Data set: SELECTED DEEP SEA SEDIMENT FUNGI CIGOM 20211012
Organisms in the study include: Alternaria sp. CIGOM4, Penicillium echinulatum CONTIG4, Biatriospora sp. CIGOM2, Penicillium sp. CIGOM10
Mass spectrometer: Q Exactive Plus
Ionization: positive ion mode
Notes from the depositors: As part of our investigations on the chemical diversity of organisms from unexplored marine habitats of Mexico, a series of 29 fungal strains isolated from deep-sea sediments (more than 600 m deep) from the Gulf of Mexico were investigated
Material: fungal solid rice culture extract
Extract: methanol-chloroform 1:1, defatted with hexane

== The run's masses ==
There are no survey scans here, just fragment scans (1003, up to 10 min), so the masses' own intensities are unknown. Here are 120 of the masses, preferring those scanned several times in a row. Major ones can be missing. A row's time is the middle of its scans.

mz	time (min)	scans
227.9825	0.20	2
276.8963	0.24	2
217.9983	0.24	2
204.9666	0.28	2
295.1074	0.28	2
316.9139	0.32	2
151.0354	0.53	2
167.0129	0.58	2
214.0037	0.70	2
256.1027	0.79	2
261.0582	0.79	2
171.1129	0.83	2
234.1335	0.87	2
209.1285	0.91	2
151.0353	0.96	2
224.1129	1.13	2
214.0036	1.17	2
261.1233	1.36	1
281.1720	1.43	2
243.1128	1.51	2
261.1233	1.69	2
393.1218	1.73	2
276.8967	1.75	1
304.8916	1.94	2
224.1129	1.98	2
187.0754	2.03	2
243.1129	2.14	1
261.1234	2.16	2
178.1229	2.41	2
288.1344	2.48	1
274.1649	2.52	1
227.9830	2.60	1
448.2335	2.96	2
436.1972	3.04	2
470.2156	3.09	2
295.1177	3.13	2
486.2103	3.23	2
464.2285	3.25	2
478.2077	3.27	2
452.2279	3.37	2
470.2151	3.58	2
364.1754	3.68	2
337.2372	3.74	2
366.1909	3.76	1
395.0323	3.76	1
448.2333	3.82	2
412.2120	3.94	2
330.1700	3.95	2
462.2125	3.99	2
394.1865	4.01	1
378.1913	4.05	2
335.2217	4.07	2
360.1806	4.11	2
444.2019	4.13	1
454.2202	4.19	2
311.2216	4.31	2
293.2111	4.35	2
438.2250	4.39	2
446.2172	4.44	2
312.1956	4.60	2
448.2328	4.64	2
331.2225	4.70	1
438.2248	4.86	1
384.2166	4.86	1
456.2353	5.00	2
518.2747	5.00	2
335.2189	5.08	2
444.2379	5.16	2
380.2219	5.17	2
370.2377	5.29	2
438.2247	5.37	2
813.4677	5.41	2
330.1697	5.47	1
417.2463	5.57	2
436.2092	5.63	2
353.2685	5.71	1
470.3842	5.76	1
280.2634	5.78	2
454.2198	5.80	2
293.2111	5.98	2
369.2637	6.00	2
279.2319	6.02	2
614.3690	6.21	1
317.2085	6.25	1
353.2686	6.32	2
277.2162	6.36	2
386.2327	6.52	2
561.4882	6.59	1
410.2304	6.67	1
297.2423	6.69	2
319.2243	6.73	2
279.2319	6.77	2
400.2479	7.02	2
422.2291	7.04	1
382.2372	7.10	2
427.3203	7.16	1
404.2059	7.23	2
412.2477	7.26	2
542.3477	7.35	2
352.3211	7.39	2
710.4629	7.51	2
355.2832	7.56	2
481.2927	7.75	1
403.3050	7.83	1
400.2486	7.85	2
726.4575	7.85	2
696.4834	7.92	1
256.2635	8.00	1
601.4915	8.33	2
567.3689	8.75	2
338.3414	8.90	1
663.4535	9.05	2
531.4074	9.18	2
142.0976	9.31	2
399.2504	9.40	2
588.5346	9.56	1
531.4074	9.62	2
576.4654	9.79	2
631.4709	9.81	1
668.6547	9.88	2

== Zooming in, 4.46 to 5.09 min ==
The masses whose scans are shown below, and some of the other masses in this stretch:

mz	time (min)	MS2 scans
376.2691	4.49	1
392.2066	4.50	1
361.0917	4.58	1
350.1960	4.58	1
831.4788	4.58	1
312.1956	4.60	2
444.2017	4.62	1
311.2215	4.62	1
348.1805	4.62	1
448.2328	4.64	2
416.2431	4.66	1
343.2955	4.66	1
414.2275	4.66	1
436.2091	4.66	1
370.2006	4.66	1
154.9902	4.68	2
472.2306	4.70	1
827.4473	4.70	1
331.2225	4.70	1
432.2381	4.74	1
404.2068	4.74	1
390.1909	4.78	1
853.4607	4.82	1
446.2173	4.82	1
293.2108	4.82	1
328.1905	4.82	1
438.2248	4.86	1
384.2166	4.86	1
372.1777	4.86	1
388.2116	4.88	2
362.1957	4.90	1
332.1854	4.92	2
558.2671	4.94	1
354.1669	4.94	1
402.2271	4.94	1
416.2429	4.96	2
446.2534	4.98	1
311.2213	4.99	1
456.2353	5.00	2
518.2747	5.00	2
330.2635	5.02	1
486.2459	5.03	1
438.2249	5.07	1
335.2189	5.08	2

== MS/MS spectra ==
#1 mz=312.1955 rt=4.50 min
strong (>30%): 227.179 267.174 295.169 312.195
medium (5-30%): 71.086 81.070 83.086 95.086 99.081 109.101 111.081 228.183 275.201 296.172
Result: Composition C20H26NO2+; not identified further. Confidence 0.98.

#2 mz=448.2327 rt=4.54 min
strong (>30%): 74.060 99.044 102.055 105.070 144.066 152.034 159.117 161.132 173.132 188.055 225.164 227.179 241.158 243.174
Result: Likely formula C24H33NO7 ([M+H]+, ion C24H34NO7+). Confidence 0.92.

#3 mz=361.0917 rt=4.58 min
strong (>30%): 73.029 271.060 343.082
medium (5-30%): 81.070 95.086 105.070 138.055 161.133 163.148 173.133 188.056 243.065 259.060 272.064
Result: Precursor loses H2O to 343.082. Ion formula probably C18H17O8+. Confidence 0.85.

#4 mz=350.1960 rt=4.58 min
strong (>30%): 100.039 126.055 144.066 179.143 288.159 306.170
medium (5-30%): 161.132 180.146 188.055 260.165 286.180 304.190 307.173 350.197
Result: Likely formula C19H27NO5 ([M+H]+, ion C19H28NO5+). Confidence 0.99.

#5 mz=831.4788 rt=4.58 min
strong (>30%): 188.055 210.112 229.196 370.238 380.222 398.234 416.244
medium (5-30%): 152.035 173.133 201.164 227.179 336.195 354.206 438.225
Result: Fragments with one fitting formula: 173.133 C13H17+. No formula scored well. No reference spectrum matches.

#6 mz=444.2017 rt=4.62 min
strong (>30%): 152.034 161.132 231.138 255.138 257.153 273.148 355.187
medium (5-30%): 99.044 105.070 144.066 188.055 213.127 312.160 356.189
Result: Precursor loses C5H8O4 to 312.160. Ion formula probably C24H30NO7+. Confidence 0.80.
Candidates for C24H29NO7 [M+H]+, with the chance of each: CC12CC34CCC(=O)C(C)(CCC(=O)Nc5c(O)ccc(C(=O)O)c5O)C3C(CC1C4)O2, p=0.15; platencin A4, CC1(O)CC23C=CC(=O)C(C)(CCC(=O)Nc4c(O)ccc(C(=O)O)c4O)C2CC1CC3, p=0.07; not listed, p=0.78

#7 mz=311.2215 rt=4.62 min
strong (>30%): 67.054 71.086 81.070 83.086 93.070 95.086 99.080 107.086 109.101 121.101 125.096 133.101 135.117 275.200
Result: Composition C18H31O4+; not identified further. Confidence 1.00.

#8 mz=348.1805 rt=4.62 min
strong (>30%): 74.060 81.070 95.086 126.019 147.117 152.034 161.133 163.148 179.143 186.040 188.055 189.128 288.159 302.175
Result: Likely formula C19H25NO5 ([M+H]+, ion C19H26NO5+). Confidence 0.93.

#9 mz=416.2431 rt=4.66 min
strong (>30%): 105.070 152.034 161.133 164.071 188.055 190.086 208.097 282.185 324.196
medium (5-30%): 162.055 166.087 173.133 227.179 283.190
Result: Ion formula probably C24H34NO5+. Confidence 0.90.

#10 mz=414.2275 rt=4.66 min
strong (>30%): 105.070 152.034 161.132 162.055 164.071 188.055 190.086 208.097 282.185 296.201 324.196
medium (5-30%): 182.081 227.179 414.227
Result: Composition C24H32NO5+; not identified further. Confidence 0.99.

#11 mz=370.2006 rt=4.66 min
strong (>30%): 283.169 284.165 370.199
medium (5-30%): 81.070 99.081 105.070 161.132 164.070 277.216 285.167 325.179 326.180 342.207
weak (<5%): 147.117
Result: Precursor loses CH3NO to 325.179. Fragments with one fitting formula: 105.070 C8H9+, 99.081 C6H11O+, 81.070 C6H9+. Ranked ion formulas (unconfirmed): C22H28NO4+, score 0.74. If right, neutral C22H27NO4, [M+H]+. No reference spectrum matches.

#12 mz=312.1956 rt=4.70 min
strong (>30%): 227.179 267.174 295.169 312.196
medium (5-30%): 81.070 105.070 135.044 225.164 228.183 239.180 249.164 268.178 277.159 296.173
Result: Composition C20H26NO2+; not identified further. Confidence 0.98.

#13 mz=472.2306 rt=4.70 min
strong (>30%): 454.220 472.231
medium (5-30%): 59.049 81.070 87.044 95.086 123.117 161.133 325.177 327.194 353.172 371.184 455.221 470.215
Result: Precursor loses H2O to 454.220. Ion formula probably C24H35NNaO7+. Confidence 0.88.

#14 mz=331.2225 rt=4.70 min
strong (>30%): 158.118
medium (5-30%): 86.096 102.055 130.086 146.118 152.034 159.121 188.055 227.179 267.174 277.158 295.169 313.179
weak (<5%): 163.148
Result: Likely formula C16H30N2O5 ([M+H]+, ion C16H31N2O5+). Confidence 0.79. Class: Carboxylic acids and derivatives.

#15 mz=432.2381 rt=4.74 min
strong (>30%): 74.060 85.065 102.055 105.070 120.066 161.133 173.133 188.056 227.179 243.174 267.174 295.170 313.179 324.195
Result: Likely formula C24H33NO6 ([M+H]+, ion C24H34NO6+). Confidence 0.91.

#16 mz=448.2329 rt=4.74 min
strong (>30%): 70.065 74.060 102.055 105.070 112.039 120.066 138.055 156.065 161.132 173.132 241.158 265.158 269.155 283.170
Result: Likely formula C24H33NO7 ([M+H]+, ion C24H34NO7+). Confidence 0.72.

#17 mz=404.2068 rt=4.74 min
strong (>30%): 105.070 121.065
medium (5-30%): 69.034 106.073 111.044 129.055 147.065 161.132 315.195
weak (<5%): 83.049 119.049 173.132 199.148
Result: Composition C22H30NO6+; not identified further. Confidence 1.00.

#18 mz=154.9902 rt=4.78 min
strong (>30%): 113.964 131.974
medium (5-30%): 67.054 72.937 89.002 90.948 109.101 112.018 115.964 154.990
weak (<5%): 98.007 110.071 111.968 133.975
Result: Likely inorganic or metal-containing ion. Confidence 0.80.

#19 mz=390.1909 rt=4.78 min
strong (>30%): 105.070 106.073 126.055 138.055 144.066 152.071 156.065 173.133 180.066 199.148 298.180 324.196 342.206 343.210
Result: Likely formula C21H27NO6 ([M+H]+, ion C21H28NO6+). Confidence 0.92.

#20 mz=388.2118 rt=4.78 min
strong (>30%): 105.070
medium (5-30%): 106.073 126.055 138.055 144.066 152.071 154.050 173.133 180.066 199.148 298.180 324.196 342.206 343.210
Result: Composition C22H30NO5+; not identified further. Confidence 1.00.

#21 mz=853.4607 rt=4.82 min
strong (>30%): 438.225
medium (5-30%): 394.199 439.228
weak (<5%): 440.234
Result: Likely formula C24H33NO5 ([2M+Na]+, ion C48H66N2NaO10+). This ion alone may not settle the call. Confidence 0.88.

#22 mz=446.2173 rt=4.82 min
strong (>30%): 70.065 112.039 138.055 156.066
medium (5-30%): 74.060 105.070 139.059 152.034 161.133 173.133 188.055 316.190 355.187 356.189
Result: Ion formula probably C24H32NO7+. Confidence 0.61.

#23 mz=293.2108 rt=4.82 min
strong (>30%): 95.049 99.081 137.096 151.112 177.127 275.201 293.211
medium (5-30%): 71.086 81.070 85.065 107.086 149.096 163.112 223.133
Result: Composition C18H29O3+; not identified further. Confidence 1.00.

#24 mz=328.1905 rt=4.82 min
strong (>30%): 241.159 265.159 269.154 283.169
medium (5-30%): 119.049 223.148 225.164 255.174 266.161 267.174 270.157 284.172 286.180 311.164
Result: Composition C20H26NO3+; not identified further. Confidence 0.94.

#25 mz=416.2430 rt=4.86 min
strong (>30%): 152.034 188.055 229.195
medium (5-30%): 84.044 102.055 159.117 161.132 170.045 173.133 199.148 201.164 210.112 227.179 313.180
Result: Likely formula C24H33NO5 ([M+H]+, ion C24H34NO5+). Confidence 0.95.

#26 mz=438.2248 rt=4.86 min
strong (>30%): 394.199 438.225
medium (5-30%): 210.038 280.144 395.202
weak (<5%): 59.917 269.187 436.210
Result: Elutes with scan 21, and together they fit one molecule, C24H33NO5, as [2M+Na]+ there and [M+Na]+ here. So this ion is probably C24H33NNaO5+.

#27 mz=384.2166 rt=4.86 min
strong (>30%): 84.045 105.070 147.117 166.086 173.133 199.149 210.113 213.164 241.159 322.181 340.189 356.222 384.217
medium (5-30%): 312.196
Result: Ion formula probably C23H30NO4+. Confidence 0.86.

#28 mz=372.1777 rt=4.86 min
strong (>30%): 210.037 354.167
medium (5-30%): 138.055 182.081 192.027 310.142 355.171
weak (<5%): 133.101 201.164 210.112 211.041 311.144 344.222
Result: Precursor loses H2O to 354.167. Likely formula C19H27NO5 ([M+Na]+, ion C19H27NNaO5+). Confidence 0.90.

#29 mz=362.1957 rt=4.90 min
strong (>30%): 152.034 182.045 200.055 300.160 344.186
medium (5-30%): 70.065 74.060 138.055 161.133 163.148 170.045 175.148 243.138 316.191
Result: Likely formula C20H27NO5 ([M+H]+, ion C20H28NO5+). Confidence 0.97.

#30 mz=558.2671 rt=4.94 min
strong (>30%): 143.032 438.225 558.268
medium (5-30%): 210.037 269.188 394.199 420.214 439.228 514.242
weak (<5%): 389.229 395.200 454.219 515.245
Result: Ion formula probably C28H41NNaO9+. Confidence 0.70.

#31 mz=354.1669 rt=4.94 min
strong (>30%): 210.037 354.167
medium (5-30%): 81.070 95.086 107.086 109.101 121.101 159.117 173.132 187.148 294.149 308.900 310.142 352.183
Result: Likely formula C19H25NO4 ([M+Na]+, ion C19H25NNaO4+). This ion alone may not settle the call. Confidence 0.85.

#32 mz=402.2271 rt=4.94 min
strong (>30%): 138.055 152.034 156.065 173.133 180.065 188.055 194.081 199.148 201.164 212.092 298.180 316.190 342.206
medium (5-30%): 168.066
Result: Precursor loses C2H4O2 to 342.206, C8H13NO5 to 199.148. Likely formula C23H31NO5 ([M+H]+, ion C23H32NO5+). Confidence 0.81.

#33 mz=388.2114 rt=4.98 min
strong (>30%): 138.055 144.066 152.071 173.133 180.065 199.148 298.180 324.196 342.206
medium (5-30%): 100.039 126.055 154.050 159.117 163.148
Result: Composition C22H30NO5+; not identified further. Confidence 1.00.

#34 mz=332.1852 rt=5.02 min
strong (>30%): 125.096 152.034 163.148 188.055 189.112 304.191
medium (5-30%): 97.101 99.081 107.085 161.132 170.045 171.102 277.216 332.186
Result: Precursor loses CO to 304.191. Composition C19H26NO4+; not identified further. Confidence 1.00.

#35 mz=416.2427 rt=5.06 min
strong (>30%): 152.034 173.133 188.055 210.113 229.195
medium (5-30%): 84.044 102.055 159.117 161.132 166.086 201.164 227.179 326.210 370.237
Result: Likely formula C24H33NO5 ([M+H]+, ion C24H34NO5+). Confidence 0.99.

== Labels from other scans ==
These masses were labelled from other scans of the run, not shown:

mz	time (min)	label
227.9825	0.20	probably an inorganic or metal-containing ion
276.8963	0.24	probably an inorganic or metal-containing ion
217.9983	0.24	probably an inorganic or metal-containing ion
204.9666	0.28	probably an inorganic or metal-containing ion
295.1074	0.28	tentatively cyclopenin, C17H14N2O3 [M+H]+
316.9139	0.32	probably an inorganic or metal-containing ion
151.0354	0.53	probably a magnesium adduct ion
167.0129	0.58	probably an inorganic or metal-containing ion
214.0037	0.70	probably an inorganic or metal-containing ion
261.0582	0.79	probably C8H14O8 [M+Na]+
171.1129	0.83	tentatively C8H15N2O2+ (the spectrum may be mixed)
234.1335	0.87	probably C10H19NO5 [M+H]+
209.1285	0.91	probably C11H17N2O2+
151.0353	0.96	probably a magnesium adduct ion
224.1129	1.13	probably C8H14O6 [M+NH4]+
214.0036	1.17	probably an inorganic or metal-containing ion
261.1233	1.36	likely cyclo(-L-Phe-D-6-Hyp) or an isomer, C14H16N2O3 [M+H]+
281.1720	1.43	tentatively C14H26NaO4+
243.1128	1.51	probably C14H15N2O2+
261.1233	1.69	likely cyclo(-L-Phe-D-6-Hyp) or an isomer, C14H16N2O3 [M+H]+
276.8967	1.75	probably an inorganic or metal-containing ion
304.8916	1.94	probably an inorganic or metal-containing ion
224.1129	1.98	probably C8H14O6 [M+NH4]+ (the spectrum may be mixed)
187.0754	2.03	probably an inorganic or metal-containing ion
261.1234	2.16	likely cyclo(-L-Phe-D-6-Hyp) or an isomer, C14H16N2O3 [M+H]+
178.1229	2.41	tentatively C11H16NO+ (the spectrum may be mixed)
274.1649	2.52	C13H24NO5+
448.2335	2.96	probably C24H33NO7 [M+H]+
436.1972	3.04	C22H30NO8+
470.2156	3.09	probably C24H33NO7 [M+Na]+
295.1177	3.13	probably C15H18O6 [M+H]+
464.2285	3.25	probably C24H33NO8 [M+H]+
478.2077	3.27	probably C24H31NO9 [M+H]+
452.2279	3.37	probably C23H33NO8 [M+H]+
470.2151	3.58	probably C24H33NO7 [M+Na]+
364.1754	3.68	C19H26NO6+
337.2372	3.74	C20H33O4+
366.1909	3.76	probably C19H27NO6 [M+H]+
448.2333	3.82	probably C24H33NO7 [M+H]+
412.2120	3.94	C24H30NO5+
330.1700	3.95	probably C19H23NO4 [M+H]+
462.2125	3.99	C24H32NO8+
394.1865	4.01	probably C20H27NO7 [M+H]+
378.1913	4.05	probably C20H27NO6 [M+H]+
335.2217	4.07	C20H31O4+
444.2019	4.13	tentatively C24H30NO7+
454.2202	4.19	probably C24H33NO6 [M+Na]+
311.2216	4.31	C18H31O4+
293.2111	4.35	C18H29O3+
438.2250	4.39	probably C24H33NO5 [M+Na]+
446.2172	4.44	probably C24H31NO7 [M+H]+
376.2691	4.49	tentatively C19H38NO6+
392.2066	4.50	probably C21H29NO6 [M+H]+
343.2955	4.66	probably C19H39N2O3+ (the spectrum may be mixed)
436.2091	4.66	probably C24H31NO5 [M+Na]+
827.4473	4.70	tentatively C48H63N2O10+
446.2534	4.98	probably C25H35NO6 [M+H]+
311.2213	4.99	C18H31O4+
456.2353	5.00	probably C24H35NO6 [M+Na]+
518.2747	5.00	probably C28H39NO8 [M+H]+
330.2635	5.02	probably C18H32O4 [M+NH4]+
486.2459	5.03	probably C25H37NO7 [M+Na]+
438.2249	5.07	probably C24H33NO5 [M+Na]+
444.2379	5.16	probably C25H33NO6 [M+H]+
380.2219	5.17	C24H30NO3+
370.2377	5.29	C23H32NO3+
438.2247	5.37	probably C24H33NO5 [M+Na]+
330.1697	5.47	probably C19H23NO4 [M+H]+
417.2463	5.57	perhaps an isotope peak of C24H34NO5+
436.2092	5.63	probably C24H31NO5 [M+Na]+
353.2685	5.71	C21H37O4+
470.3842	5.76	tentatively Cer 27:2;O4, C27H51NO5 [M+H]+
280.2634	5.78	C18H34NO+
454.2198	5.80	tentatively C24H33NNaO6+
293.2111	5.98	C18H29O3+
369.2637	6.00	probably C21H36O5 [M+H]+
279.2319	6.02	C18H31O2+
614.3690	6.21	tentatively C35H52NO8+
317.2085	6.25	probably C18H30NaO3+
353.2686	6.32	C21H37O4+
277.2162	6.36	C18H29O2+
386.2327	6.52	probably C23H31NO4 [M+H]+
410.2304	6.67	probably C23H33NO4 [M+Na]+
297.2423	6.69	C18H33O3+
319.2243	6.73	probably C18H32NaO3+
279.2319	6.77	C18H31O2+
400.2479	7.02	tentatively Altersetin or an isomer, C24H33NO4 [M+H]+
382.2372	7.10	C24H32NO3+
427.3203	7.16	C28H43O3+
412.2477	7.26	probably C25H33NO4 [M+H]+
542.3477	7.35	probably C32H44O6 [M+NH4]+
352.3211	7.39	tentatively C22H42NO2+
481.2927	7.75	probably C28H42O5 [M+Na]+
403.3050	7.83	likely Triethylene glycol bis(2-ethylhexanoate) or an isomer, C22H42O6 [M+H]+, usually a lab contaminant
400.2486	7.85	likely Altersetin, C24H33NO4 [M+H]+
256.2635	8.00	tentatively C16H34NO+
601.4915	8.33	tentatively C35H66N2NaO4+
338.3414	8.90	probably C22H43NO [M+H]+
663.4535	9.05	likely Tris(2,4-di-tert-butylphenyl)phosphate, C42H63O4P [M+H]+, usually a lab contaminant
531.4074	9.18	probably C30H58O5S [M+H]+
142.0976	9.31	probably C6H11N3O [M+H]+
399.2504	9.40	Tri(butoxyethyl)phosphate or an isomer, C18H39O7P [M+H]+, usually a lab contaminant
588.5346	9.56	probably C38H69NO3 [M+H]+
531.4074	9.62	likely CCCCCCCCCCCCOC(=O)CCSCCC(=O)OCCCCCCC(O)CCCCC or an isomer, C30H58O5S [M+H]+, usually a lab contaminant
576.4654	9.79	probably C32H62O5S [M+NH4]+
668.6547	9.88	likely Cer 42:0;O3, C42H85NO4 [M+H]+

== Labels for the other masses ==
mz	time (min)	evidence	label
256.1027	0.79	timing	probably [M+NH4]+ of the molecule that gives 261.0582 (C8H14O8)
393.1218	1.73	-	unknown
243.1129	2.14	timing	probably [M+H-H2O]+ of the molecule that gives 261.1234 (likely cyclo(-L-Phe-D-6-Hyp) or an isomer)
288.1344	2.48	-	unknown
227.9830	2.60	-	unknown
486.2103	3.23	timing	probably [M+Na]+ of the molecule that gives 464.2285 (C24H33NO8)
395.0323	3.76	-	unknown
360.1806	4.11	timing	probably [M+H-H2O]+ of the molecule that gives 378.1913 (C20H27NO6)
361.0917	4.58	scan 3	tentatively C18H17O8+
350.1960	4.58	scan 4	probably C19H27NO5 [M+H]+
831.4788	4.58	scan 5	unknown
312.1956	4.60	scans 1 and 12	C20H26NO2+
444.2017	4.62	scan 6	tentatively C24H30NO7+
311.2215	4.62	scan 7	C18H31O4+
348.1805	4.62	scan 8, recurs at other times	probably C19H25NO5 [M+H]+ (perhaps background, or a peak's tail)
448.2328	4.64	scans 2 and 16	probably C24H33NO7 [M+H]+
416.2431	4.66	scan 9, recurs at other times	tentatively C24H34NO5+ (perhaps background, or a peak's tail)
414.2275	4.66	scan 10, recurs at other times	C24H32NO5+ (perhaps background, or a peak's tail)
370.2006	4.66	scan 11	unknown
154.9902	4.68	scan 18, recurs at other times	probably an inorganic or metal-containing ion (perhaps background, or a peak's tail)
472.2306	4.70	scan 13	tentatively C24H35NNaO7+
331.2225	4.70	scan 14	probably C16H30N2O5 [M+H]+
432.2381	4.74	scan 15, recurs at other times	probably C24H33NO6 [M+H]+ (perhaps background, or a peak's tail)
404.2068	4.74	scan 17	C22H30NO6+
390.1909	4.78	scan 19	probably C21H27NO6 [M+H]+
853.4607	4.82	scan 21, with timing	probably [2M+Na]+ of the molecule that gives 438.2248 (C24H33NO5)
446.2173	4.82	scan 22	tentatively C24H32NO7+
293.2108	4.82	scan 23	C18H29O3+
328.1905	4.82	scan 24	C20H26NO3+
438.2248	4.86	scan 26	probably C24H33NO5 [M+Na]+
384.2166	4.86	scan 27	tentatively C23H30NO4+
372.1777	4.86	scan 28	probably C19H27NO5 [M+Na]+
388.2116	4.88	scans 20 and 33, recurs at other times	C22H30NO5+ (perhaps background, or a peak's tail)
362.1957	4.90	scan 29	probably C20H27NO5 [M+H]+
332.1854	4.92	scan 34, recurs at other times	C19H26NO4+ (perhaps background, or a peak's tail)
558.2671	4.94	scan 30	tentatively C28H41NNaO9+
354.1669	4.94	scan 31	probably C19H25NO4 [M+Na]+
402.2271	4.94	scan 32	probably C23H31NO5 [M+H]+
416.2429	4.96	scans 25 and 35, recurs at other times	probably C24H33NO5 [M+H]+ (perhaps background, or a peak's tail)
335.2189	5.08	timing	probably [M+Na]+ of the molecule that gives 330.2635 (C18H32O4)
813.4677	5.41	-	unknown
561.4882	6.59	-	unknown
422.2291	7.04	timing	probably [M+Na]+ of the molecule that gives 400.2479 (tentatively Altersetin or an isomer)
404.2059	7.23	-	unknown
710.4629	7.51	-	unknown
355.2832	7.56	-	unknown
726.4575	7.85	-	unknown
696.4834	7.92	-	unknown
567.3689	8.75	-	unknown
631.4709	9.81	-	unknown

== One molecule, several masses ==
- At 0.79 min, 2 masses probably come from one molecule, C8H14O8: 261.0582 [M+Na]+ and 256.1027 [M+NH4]+.
- At 2.16 min, 2 masses probably come from one molecule, likely cyclo(-L-Phe-D-6-Hyp) or an isomer (C14H16N2O3): 261.1234 [M+H]+ and 243.1129 [M+H-H2O]+.
- At 3.25 min, 2 masses probably come from one molecule, C24H33NO8: 464.2285 [M+H]+ and 486.2103 [M+Na]+.
- At 4.05 min, 2 masses probably come from one molecule, C20H27NO6: 378.1913 [M+H]+ and 360.1806 [M+H-H2O]+.
- At 4.86 min, 2 masses probably come from one molecule, C24H33NO5: 438.2248 [M+Na]+ and 853.4607 [2M+Na]+.
- At 5.02 min, 2 masses probably come from one molecule, C18H32O4: 330.2635 [M+NH4]+ and 335.2189 [M+Na]+.
- At 7.02 min, 2 masses probably come from one molecule, tentatively Altersetin or an isomer (C24H33NO4): 400.2479 [M+H]+ and 422.2291 [M+Na]+.